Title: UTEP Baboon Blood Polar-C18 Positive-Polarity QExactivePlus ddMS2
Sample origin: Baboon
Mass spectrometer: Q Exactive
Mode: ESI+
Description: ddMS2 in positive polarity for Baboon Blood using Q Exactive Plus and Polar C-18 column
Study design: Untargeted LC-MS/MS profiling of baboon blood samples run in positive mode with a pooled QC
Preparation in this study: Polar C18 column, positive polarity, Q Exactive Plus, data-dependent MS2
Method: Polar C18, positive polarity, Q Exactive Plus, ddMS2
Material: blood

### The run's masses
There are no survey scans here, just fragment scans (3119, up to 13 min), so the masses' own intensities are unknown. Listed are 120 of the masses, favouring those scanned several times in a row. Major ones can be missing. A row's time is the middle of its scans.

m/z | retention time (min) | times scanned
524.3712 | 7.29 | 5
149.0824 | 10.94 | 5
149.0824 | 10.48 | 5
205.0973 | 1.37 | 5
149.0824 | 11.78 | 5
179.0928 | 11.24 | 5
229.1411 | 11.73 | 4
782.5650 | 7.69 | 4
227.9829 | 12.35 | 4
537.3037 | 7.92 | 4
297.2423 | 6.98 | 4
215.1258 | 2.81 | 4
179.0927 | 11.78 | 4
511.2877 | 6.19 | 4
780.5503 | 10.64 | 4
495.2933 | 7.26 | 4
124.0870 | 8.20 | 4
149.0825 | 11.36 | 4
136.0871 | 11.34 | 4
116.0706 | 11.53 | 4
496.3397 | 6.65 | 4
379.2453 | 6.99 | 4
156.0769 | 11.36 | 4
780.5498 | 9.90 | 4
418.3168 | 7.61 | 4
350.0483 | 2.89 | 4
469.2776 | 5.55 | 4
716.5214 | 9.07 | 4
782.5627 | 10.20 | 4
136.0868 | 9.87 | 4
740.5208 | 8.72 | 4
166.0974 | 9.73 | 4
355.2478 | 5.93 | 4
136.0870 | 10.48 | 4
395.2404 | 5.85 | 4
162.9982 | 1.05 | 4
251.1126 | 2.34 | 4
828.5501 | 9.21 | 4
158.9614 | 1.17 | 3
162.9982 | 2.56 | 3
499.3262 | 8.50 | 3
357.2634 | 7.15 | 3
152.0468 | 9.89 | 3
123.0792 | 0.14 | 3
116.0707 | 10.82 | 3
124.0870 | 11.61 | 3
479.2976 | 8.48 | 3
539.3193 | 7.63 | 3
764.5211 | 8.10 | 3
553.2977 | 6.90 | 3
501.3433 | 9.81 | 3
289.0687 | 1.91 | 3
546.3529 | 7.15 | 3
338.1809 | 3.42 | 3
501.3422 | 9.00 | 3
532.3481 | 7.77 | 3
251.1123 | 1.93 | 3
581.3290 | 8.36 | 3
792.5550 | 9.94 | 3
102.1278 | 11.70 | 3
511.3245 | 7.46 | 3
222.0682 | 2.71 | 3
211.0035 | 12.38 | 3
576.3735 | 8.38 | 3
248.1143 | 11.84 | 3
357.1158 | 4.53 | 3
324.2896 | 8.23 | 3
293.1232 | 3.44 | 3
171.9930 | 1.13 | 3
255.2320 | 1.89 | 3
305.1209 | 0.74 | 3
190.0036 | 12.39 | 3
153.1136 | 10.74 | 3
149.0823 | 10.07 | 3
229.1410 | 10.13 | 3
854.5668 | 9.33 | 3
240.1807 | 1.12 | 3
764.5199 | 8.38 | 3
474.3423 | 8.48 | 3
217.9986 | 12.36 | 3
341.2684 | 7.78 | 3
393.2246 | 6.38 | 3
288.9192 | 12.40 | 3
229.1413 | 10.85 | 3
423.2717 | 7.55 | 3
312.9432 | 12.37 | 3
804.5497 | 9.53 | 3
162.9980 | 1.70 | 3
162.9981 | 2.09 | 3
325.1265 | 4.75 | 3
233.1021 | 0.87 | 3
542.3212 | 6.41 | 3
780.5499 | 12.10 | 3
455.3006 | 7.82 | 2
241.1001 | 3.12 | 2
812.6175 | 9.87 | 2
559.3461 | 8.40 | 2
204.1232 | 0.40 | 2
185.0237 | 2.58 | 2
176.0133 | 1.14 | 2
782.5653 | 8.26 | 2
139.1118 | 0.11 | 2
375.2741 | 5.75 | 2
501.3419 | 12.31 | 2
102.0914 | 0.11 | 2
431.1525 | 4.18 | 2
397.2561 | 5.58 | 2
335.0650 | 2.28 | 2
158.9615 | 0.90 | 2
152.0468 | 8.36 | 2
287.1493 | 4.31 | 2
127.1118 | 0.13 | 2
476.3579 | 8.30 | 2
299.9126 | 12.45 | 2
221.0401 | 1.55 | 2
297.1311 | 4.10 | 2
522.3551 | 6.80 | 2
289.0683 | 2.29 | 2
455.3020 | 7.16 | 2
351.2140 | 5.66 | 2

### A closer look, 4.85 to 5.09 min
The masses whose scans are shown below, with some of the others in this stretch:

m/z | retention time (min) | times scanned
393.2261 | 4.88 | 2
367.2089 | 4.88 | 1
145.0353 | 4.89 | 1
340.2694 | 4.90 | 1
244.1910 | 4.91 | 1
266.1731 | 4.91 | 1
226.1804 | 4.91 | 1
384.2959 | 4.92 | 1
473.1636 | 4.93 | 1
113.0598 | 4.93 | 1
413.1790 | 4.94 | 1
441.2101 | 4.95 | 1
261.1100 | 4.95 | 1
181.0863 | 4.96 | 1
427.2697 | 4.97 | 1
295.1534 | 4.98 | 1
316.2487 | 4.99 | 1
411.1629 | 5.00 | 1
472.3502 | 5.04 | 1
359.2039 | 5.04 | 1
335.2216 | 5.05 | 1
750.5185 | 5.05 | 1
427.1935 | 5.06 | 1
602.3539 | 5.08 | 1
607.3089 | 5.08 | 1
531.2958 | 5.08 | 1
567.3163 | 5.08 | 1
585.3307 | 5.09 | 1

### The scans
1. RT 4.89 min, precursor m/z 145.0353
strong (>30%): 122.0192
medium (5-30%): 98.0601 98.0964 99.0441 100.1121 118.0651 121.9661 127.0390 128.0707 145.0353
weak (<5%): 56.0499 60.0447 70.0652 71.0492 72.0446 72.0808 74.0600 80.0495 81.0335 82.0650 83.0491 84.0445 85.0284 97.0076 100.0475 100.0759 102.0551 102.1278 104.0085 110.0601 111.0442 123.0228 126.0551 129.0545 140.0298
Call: By mass alone: 99.0441 C5H7O2+. Formula: undetermined. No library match.

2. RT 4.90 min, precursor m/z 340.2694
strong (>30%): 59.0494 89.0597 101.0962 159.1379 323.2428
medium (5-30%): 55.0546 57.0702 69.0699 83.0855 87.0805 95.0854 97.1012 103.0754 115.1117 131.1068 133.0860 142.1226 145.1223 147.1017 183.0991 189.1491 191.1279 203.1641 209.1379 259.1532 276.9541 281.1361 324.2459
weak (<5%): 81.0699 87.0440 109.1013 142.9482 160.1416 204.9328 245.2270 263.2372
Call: C16H38NO6+; most likely C16H34O6 as [M+NH4]+. No structure assigned. (p = 0.98).
Assigned peaks: 55.0546 = C4H7+; 57.0702 = C4H9+; 59.0494 = C3H7O+; 69.0699 = C5H9+; 83.0855 = C6H11+; 87.0805 = C5H11O+; 89.0597 = C4H9O2+; 95.0854 = C7H11+; 97.1012 = C7H13+; 101.0962 = C6H13O+; 103.0754 = C5H11O2+; 109.1013 = C8H13+; 115.1117 = C7H15O+; 131.1068 = C7H15O2+; 133.0860 = C6H13O3+; 145.1223 = C8H17O2+; 147.1017 = C7H15O3+; 159.1379 = C9H19O2+; 209.1379 = C9H21O5+ (C7H17NO lost); 323.2428 = C16H35O6+ (NH3 lost)

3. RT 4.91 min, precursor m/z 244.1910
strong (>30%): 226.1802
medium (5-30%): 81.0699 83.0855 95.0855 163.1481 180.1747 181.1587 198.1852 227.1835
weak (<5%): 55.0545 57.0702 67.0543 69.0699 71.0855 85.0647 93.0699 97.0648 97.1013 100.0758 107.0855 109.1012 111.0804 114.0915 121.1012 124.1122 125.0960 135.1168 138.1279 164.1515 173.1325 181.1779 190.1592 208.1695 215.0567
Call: C13H26NO3+; most likely C13H25NO3 as [M+H]+. No structure assigned. (p = 0.98).
Assigned peaks: 81.0699 = C6H9+ (C7H17NO3 lost); 83.0855 = C6H11+ (C7H15NO3 lost); 95.0855 = C7H11+ (C6H15NO3 lost); 97.1013 = C7H13+ (C6H13NO3 lost); 107.0855 = C8H11+; 163.1481 = C12H19+; 180.1747 = C12H22N+ (CH2O2 + H2O lost); 181.1587 = C12H21O+ (CH5NO2 lost); 198.1852 = C12H24NO+ (CH2O2 lost); 226.1802 = C13H24NO2+ (H2O lost)
Structure candidates for C13H25NO3 [M+H]+, most likely first: 13-amino-13-oxotridecanoic acid, NC(=O)CCCCCCCCCCCC(=O)O (in silico) (0.21); other (0.79)

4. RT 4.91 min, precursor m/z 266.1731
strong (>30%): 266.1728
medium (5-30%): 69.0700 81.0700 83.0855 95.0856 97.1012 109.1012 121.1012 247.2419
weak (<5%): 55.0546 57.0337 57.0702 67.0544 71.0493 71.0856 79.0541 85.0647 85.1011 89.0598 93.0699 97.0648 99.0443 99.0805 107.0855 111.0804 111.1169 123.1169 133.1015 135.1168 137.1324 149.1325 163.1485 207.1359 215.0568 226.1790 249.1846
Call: Comes out with scan 3, and the two masses fit one molecule, C13H25NO3, as [M+H]+ there and [M+Na]+ here. The ion is then C13H25NNaO3+.
Assigned peaks: 55.0546 = C4H7+; 57.0337 = C3H5O+; 57.0702 = C4H9+; 67.0544 = C5H7+ (C8H18NNaO3 lost); 69.0700 = C5H9+ (C8H16NNaO3 lost); 71.0493 = C4H7O+ (C9H18NNaO2 lost); 71.0856 = C5H11+ (C8H14NNaO3 lost); 79.0541 = C6H7+; 81.0700 = C6H9+ (C7H16NNaO3 lost); 83.0855 = C6H11+ (C7H14NNaO3 lost); 85.0647 = C5H9O+ (C8H16NNaO2 lost); 85.1011 = C6H13+ (C7H12NNaO3 lost); 93.0699 = C7H9+; 95.0856 = C7H11+ (C6H14NNaO3 lost); 97.0648 = C6H9O+ (C7H16NNaO2 lost); 97.1012 = C7H13+ (C6H12NNaO3 lost); 99.0443 = C5H7O2+ (C8H18NNaO lost); 99.0805 = C6H11O+ (C7H14NNaO2 lost); 107.0855 = C8H11+; 109.1012 = C8H13+ (C5H12NNaO3 lost); 111.0804 = C7H11O+ (C6H14NNaO2 lost); 111.1169 = C8H15+ (C5H10NNaO3 lost); 121.1012 = C9H13+; 123.1169 = C9H15+ (C4H10NNaO3 lost); 133.1015 = C10H13+; 135.1168 = C10H15+; 137.1324 = C10H17+ (C3H8NNaO3 lost); 149.1325 = C11H17+; 163.1485 = C12H19+; 207.1359 = C11H20NaO2+ (C2H5NO lost); 266.1728 = precursor

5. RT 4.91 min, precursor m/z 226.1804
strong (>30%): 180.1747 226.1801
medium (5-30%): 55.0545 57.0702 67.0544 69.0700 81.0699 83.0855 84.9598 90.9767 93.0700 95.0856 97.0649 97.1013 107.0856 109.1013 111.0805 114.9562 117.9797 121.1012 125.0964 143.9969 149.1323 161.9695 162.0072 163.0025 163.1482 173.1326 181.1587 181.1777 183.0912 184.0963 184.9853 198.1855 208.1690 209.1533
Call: Comes out with scan 3, and the two masses fit one molecule, C13H25NO3, as [M+H]+ there and [M+H-H2O]+ here. The ion is then C13H24NO2+.
Assigned peaks: 55.0545 = C4H7+ (C9H17NO2 lost); 57.0702 = C4H9+ (C9H15NO2 lost); 67.0544 = C5H7+ (C8H17NO2 lost); 69.0700 = C5H9+ (C8H15NO2 lost); 81.0699 = C6H9+ (C7H15NO2 lost); 83.0855 = C6H11+ (C7H13NO2 lost); 93.0700 = C7H9+ (C6H15NO2 lost); 95.0856 = C7H11+ (C6H13NO2 lost); 97.0649 = C6H9O+ (C7H15NO lost); 97.1013 = C7H13+ (C6H11NO2 lost); 107.0856 = C8H11+ (C5H13NO2 lost); 109.1013 = C8H13+ (C5H11NO2 lost); 111.0805 = C7H11O+ (C6H13NO lost); 121.1012 = C9H13+ (C4H11NO2 lost); 125.0964 = C8H13O+ (C5H11NO lost); 149.1323 = C11H17+ (C2H7NO2 lost); 163.1482 = C12H19+ (CH5NO2 lost); 173.1326 = C13H17+ (2 H2O + NH3 lost); 180.1747 = C12H22N+ (CH2O2 lost); 181.1587 = C12H21O+ (CH3NO lost); 198.1855 = C12H24NO+ (CO lost); 208.1690 = C13H22NO+ (H2O lost); 209.1533 = C13H21O2+ (NH3 lost); 226.1801 = precursor

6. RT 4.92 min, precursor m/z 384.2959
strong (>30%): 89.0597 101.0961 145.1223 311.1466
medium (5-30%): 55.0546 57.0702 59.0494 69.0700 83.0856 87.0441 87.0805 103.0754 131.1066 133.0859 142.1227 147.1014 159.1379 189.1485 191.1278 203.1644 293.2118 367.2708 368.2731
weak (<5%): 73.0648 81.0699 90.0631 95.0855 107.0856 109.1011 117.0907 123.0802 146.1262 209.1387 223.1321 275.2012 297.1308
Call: C18H42NO7+; most likely C18H38O7 as [M+NH4]+. No structure assigned. (p = 0.92).
Assigned peaks: 55.0546 = C4H7+; 57.0702 = C4H9+; 59.0494 = C3H7O+; 69.0700 = C5H9+; 81.0699 = C6H9+; 83.0856 = C6H11+; 87.0441 = C4H7O2+; 87.0805 = C5H11O+; 89.0597 = C4H9O2+; 95.0855 = C7H11+; 101.0961 = C6H13O+; 103.0754 = C5H11O2+; 123.0802 = C8H11O+; 131.1066 = C7H15O2+; 133.0859 = C6H13O3+; 145.1223 = C8H17O2+; 147.1014 = C7H15O3+; 159.1379 = C9H19O2+; 189.1485 = C10H21O3+; 191.1278 = C9H19O4+; 203.1644 = C11H23O3+
Structure candidates for C18H38O7 [M+NH4]+, most likely first: CCCCOCCOCCOCCOCCOCCOCCOCC (0.20); other (0.80)

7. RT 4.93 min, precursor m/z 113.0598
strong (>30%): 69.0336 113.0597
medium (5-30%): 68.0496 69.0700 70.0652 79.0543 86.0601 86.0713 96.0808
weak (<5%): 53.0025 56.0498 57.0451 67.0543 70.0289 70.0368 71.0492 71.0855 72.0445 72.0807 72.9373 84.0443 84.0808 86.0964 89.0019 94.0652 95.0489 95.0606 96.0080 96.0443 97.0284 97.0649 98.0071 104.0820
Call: Composition C6H9O2+; not identified further. (p = 0.99).
Assigned peaks: 67.0543 = C5H7+ (CH2O2 lost); 69.0336 = C4H5O+ (C2H4O lost); 69.0700 = C5H9+ (CO2 lost); 113.0597 = precursor
Structure candidates for C6H10O3 [M+H-H2O]+, most likely first: (Hydroxyethyl)methacrylate, C=C(C)C(=O)OCCO (0.27); 2-hydroxyethyl but-2-enoate, CC=CC(=O)OCCO (0.04); other (0.69)

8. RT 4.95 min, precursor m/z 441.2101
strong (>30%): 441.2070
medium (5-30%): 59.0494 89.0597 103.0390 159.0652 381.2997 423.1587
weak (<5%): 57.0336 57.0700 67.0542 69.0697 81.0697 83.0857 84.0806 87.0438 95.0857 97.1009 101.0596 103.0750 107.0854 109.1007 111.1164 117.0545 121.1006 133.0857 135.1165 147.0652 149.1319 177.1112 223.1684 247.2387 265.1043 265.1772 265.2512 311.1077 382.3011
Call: Mass differences fit C6H8O6 to 265.1772. By mass alone: 159.0652 C7H11O4+, 135.1165 C10H15+, 133.0857 C6H13O3+, 121.1006 C9H13+, 117.0545 C5H9O3+, 109.1007 C8H13+, 103.0390 C4H7O3+, 101.0596 C5H9O2+, 97.1009 C7H13+, 95.0857 C7H11+, 89.0597 C4H9O2+, 87.0438 C4H7O2+, 83.0857 C6H11+, 81.0697 C6H9+, 69.0697 C5H9+, 67.0542 C5H7+, 59.0494 C3H7O+, 57.0700 C4H9+, 57.0336 C3H5O+. Commonly read as 133.0857 (polyethylene glycol unit), 89.0597 (polyethylene glycol unit), though other structures fit. Candidate ion formulas, none certain: C20H34NaO9+, score 0.14. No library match.

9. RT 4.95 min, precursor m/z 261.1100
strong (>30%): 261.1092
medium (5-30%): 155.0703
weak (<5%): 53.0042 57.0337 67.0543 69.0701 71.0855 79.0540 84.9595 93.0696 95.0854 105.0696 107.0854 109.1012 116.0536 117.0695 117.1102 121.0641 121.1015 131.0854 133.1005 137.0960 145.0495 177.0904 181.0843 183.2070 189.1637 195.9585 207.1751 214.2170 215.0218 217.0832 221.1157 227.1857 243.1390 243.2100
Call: Best ion formula, uncertain: C13H18NaO4+. (p = 0.52).
Assigned peaks: 57.0337 = C3H5O+; 67.0543 = C5H7+ (C8H11NaO4 lost); 69.0701 = C5H9+ (C8H9NaO4 lost); 71.0855 = C5H11+ (C8H7NaO4 lost); 79.0540 = C6H7+ (C7H11NaO4 lost); 93.0696 = C7H9+ (C6H9NaO4 lost); 95.0854 = C7H11+ (C6H7NaO4 lost); 105.0696 = C8H9+ (C5H9NaO4 lost); 107.0854 = C8H11+ (C5H7NaO4 lost); 109.1012 = C8H13+ (C5H5NaO4 lost); 117.0695 = C9H9+ (C4H9NaO4 lost); 121.0641 = C8H9O+ (C5H9NaO3 lost); 121.1015 = C9H13+ (C4H5NaO4 lost); 131.0854 = C10H11+ (C3H7NaO4 lost); 133.1005 = C10H13+ (C3H5NaO4 lost); 137.0960 = C9H13O+ (C4H5NaO3 lost); 145.0495 = C6H9O4+ (C7H9Na lost); 155.0703 = C8H11O3+ (C5H7NaO lost); 177.0904 = C11H13O2+ (C2H5NaO2 lost); 181.0843 = C8H14NaO3+ (C5H4O lost); 217.0832 = C11H14NaO3+ (C2H4O lost); 261.1092 = precursor

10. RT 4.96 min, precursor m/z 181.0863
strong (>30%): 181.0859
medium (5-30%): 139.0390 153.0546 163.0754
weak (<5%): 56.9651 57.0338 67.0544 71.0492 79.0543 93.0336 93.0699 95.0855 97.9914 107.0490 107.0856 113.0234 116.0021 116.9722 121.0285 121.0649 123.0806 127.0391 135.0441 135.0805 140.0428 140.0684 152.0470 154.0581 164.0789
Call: Composition C10H13O3+; not identified further. (p = 1.00).
Assigned peaks: 57.0338 = C3H5O+ (C7H8O2 lost); 67.0544 = C5H7+ (C5H6O3 lost); 71.0492 = C4H7O+ (C6H6O2 lost); 79.0543 = C6H7+ (C4H6O3 lost); 93.0336 = C6H5O+ (C4H8O2 lost); 93.0699 = C7H9+ (C3H4O3 lost); 95.0855 = C7H11+ (C3H2O3 lost); 107.0490 = C7H7O+ (C3H6O2 lost); 107.0856 = C8H11+ (C2H2O3 lost); 113.0234 = C5H5O3+ (C5H8 lost); 121.0285 = C7H5O2+ (C3H8O lost); 121.0649 = C8H9O+ (C2H4O2 lost); 123.0806 = C8H11O+ (C2H2O2 lost); 127.0391 = C6H7O3+ (C4H6 lost); 135.0441 = C8H7O2+ (C2H6O lost); 135.0805 = C9H11O+ (CH2O2 lost); 139.0390 = C7H7O3+ (C3H6 lost); 153.0546 = C8H9O3+ (C2H4 lost); 163.0754 = C10H11O2+ (H2O lost); 181.0859 = precursor

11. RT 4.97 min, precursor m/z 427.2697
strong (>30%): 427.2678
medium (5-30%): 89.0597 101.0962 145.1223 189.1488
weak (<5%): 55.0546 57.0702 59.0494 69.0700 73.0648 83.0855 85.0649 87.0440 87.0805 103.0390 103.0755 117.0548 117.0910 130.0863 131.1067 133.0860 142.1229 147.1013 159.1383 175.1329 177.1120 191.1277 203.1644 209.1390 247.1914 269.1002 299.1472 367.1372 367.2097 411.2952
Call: Candidate ion formulas, none certain: C23H39O7+, score 0.69. Assuming C23H39O7+: assigned ions: 203.1644 C11H23O3+, 191.1277 C9H19O4+, 189.1488 C10H21O3+, 177.1120 C8H17O4+, 175.1329 C9H19O3+, 159.1383 C9H19O2+, 147.1013 C7H15O3+, 145.1223 C8H17O2+, 133.0860 C6H13O3+, 131.1067 C7H15O2+, 103.0755 C5H11O2+, 103.0390 C4H7O3+, 101.0962 C6H13O+, 89.0597 C4H9O2+, 87.0805 C5H11O+, 87.0440 C4H7O2+, 83.0855 C6H11+, 73.0648 C4H9O+, 59.0494 C3H7O+, 57.0702 C4H9+, 55.0546 C4H7+. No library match.

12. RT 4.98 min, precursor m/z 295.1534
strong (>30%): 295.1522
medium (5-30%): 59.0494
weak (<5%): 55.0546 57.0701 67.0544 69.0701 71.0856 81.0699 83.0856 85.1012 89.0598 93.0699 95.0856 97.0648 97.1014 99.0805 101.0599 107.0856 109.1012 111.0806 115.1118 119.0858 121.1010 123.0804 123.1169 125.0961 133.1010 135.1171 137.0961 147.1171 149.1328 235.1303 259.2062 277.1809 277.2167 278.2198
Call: Mass differences fit C6H10O5 to 133.1010. By mass alone: 149.1328 C11H17+, 147.1171 C11H15+, 137.0961 C9H13O+, 135.1171 C10H15+, 133.1010 C10H13+, 125.0961 C8H13O+, 123.1169 C9H15+, 123.0804 C8H11O+, 121.1010 C9H13+, 119.0858 C9H11+, 115.1118 C7H15O+, 111.0806 C7H11O+, 109.1012 C8H13+, 107.0856 C8H11+, 101.0599 C5H9O2+, 99.0805 C6H11O+, 97.1014 C7H13+, 97.0648 C6H9O+, 95.0856 C7H11+, 93.0699 C7H9+, 89.0598 C4H9O2+, 85.1012 C6H13+, 83.0856 C6H11+, 81.0699 C6H9+, 71.0856 C5H11+, 69.0701 C5H9+, 67.0544 C5H7+, 59.0494 C3H7O+, 57.0701 C4H9+, 55.0546 C4H7+. Commonly read as 89.0598 (polyethylene glycol unit), though other structures fit. Formula: undetermined. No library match.

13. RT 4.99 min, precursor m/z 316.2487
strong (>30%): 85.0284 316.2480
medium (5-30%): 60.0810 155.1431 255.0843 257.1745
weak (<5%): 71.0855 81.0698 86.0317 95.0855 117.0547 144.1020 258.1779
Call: C17H33NO4, seen as [M+H]+: CAR 10:0.
Assigned peaks: 60.0810 = C3H10N+; 71.0855 = C5H11+; 81.0698 = C6H9+; 85.0284 = C4H5O2+; 95.0855 = C7H11+; 144.1020 = C7H14NO2+ (C10H20O2 lost); 155.1431 = C10H19O+ (C7H15NO3 lost); 257.1745 = C14H25O4+ (C3H9N lost); 316.2480 = precursor

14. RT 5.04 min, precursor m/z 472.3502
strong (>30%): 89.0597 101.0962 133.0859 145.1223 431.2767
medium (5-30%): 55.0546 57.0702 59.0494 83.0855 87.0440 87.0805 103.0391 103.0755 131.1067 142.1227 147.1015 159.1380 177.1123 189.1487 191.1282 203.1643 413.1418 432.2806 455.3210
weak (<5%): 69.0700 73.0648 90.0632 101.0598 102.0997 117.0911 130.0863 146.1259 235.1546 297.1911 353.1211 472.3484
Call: C22H50NO9+; most likely C22H46O9 as [M+NH4]+. No structure assigned. (p = 0.92).
Assigned peaks: 55.0546 = C4H7+; 57.0702 = C4H9+; 59.0494 = C3H7O+; 73.0648 = C4H9O+; 83.0855 = C6H11+; 87.0440 = C4H7O2+; 87.0805 = C5H11O+; 89.0597 = C4H9O2+; 101.0962 = C6H13O+; 103.0391 = C4H7O3+; 103.0755 = C5H11O2+; 117.0911 = C6H13O2+; 131.1067 = C7H15O2+; 133.0859 = C6H13O3+; 145.1223 = C8H17O2+; 147.1015 = C7H15O3+; 159.1380 = C9H19O2+; 177.1123 = C8H17O4+; 189.1487 = C10H21O3+; 191.1282 = C9H19O4+; 203.1643 = C11H23O3+; 455.3210 = C22H47O9+ (NH3 lost); 472.3484 = precursor

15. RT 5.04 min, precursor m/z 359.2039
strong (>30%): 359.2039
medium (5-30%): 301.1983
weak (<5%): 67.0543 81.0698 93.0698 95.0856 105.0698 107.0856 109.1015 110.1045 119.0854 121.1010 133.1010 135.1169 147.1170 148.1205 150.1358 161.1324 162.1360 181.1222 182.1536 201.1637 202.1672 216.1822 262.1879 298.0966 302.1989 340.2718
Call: Tentatively Salirasib, CC(C)=CCCC(C)=CCCC(C)=CCSc1ccccc1C(=O)O (C22H30O2S, [M+H]+). (p = 0.58).
Assigned peaks: 67.0543 = C5H7+; 81.0698 = C6H9+; 93.0698 = C7H9+; 95.0856 = C7H11+; 105.0698 = C8H9+; 107.0856 = C8H11+; 109.1015 = C8H13+; 119.0854 = C9H11+; 121.1010 = C9H13+; 133.1010 = C10H13+; 135.1169 = C10H15+; 147.1170 = C11H15+; 161.1324 = C12H17+ (C10H14O2S lost); 181.1222 = C11H17O2+ (C11H14S lost); 201.1637 = C15H21+ (C7H10O2S lost); 301.1983 = C20H29S+ (C2H2O2 lost); 359.2039 = precursor
Structure candidates for C22H30O2S [M+H]+, most likely first: Salirasib, CC(C)=CCCC(C)=CCCC(C)=CCSc1ccccc1C(=O)O (0.58); other (0.42)

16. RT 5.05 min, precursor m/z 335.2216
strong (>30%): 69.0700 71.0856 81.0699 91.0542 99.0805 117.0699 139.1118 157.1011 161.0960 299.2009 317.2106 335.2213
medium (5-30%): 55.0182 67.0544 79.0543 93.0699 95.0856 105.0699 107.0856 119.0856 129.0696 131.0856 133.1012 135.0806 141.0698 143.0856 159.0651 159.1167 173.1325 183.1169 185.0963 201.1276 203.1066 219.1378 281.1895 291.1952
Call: Composition C20H31O4+; not identified further. (p = 1.00).
Assigned peaks: 55.0182 = C3H3O+; 67.0544 = C5H7+; 69.0700 = C5H9+; 71.0856 = C5H11+; 79.0543 = C6H7+; 81.0699 = C6H9+; 91.0542 = C7H7+; 93.0699 = C7H9+; 95.0856 = C7H11+; 99.0805 = C6H11O+; 105.0699 = C8H9+; 107.0856 = C8H11+; 117.0699 = C9H9+; 119.0856 = C9H11+; 129.0696 = C10H9+; 131.0856 = C10H11+; 133.1012 = C10H13+; 135.0806 = C9H11O+; 139.1118 = C9H15O+ (C11H16O3 lost); 141.0698 = C11H9+; 143.0856 = C11H11+ (C9H20O4 lost); 157.1011 = C12H13+ (C8H18O4 lost); 159.0651 = C7H11O4+ (C13H20 lost); 159.1167 = C12H15+ (C8H16O4 lost); 161.0960 = C11H13O+ (C9H18O3 lost); 173.1325 = C13H17+ (C7H14O4 lost); 183.1169 = C14H15+; 201.1276 = C14H17O+ (C6H14O3 lost); 203.1066 = C13H15O2+ (C7H16O2 lost); 219.1378 = C14H19O2+ (C6H12O2 lost); 281.1895 = C20H25O+ (3 H2O lost); 291.1952 = C18H27O3+ (C2H4O lost); 299.2009 = C20H27O2+ (2 H2O lost); 317.2106 = C20H29O3+ (H2O lost); 335.2213 = precursor
Structure candidates for C20H32O5 [M+H-H2O]+, most likely first: 15-keto-PGF2alpha (LMFA03010026), CCCCCC(=O)C=CC1C(O)CC(O)C1CC=CCCCC(=O)O (0.21); other (0.79)

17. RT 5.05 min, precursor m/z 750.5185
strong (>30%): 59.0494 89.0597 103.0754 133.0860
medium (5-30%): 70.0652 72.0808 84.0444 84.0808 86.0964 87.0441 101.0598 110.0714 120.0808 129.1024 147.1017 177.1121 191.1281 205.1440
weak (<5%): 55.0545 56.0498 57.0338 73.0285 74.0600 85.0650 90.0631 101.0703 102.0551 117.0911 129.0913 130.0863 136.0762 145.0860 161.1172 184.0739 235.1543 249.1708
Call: By mass alone: 147.1017 C7H15O3+, 133.0860 C6H13O3+, 129.1024 C6H13N2O+, 120.0808 C8H10N+, 110.0714 C5H8N3+, 103.0754 C5H11O2+, 101.0598 C5H9O2+, 89.0597 C4H9O2+, 87.0441 C4H7O2+, 86.0964 C5H12N+, 84.0808 C5H10N+, 84.0444 C4H6NO+, 72.0808 C4H10N+, 70.0652 C4H8N+, 59.0494 C3H7O+. Commonly read as 133.0860 (polyethylene glycol unit), 89.0597 (polyethylene glycol unit), 70.0652 (proline immonium), though other structures fit. Formula: undetermined. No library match.

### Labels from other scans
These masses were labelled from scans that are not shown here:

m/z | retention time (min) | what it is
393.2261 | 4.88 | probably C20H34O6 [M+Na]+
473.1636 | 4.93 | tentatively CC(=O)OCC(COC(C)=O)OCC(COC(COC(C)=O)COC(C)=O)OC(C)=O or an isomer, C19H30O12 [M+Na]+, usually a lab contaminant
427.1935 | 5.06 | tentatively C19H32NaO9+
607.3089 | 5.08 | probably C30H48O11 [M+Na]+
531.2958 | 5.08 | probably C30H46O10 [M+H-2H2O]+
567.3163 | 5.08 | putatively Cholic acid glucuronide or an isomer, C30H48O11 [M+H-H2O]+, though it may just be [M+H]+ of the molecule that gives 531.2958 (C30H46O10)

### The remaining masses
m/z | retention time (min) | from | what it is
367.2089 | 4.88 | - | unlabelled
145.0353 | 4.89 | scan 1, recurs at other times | unlabelled (perhaps background, or a peak's tail)
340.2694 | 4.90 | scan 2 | probably C16H34O6 [M+NH4]+
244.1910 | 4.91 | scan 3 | probably C13H25NO3 [M+H]+
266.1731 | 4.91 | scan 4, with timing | probably [M+Na]+ of the molecule that gives 244.1910 (C13H25NO3)
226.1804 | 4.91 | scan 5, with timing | probably [M+H-H2O]+ of the molecule that gives 244.1910 (C13H25NO3)
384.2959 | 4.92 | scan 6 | probably C18H38O7 [M+NH4]+
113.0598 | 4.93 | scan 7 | C6H9O2+
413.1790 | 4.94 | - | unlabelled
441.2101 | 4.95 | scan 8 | unlabelled
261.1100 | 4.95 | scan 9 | tentatively C13H18NaO4+
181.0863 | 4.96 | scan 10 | C10H13O3+
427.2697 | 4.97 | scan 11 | unlabelled
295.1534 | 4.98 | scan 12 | unlabelled
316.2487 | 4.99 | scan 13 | putatively CAR 10:0, C17H33NO4 [M+H]+
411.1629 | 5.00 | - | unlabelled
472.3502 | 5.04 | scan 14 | probably C22H46O9 [M+NH4]+
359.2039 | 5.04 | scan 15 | tentatively Salirasib, C22H30O2S [M+H]+
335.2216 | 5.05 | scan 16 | C20H31O4+
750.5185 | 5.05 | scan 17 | unlabelled
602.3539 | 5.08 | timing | probably [M+NH4]+ of the molecule that gives 607.3089 (C30H48O11)
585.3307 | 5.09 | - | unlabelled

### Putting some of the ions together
- At 4.91 min, 3 masses probably come from one molecule, C13H25NO3: 244.1910 [M+H]+, 266.1731 [M+Na]+ and 226.1804 [M+H-H2O]+.
- At 5.08 min, 2 masses probably come from one molecule, C30H48O11: 607.3089 [M+Na]+ and 602.3539 [M+NH4]+.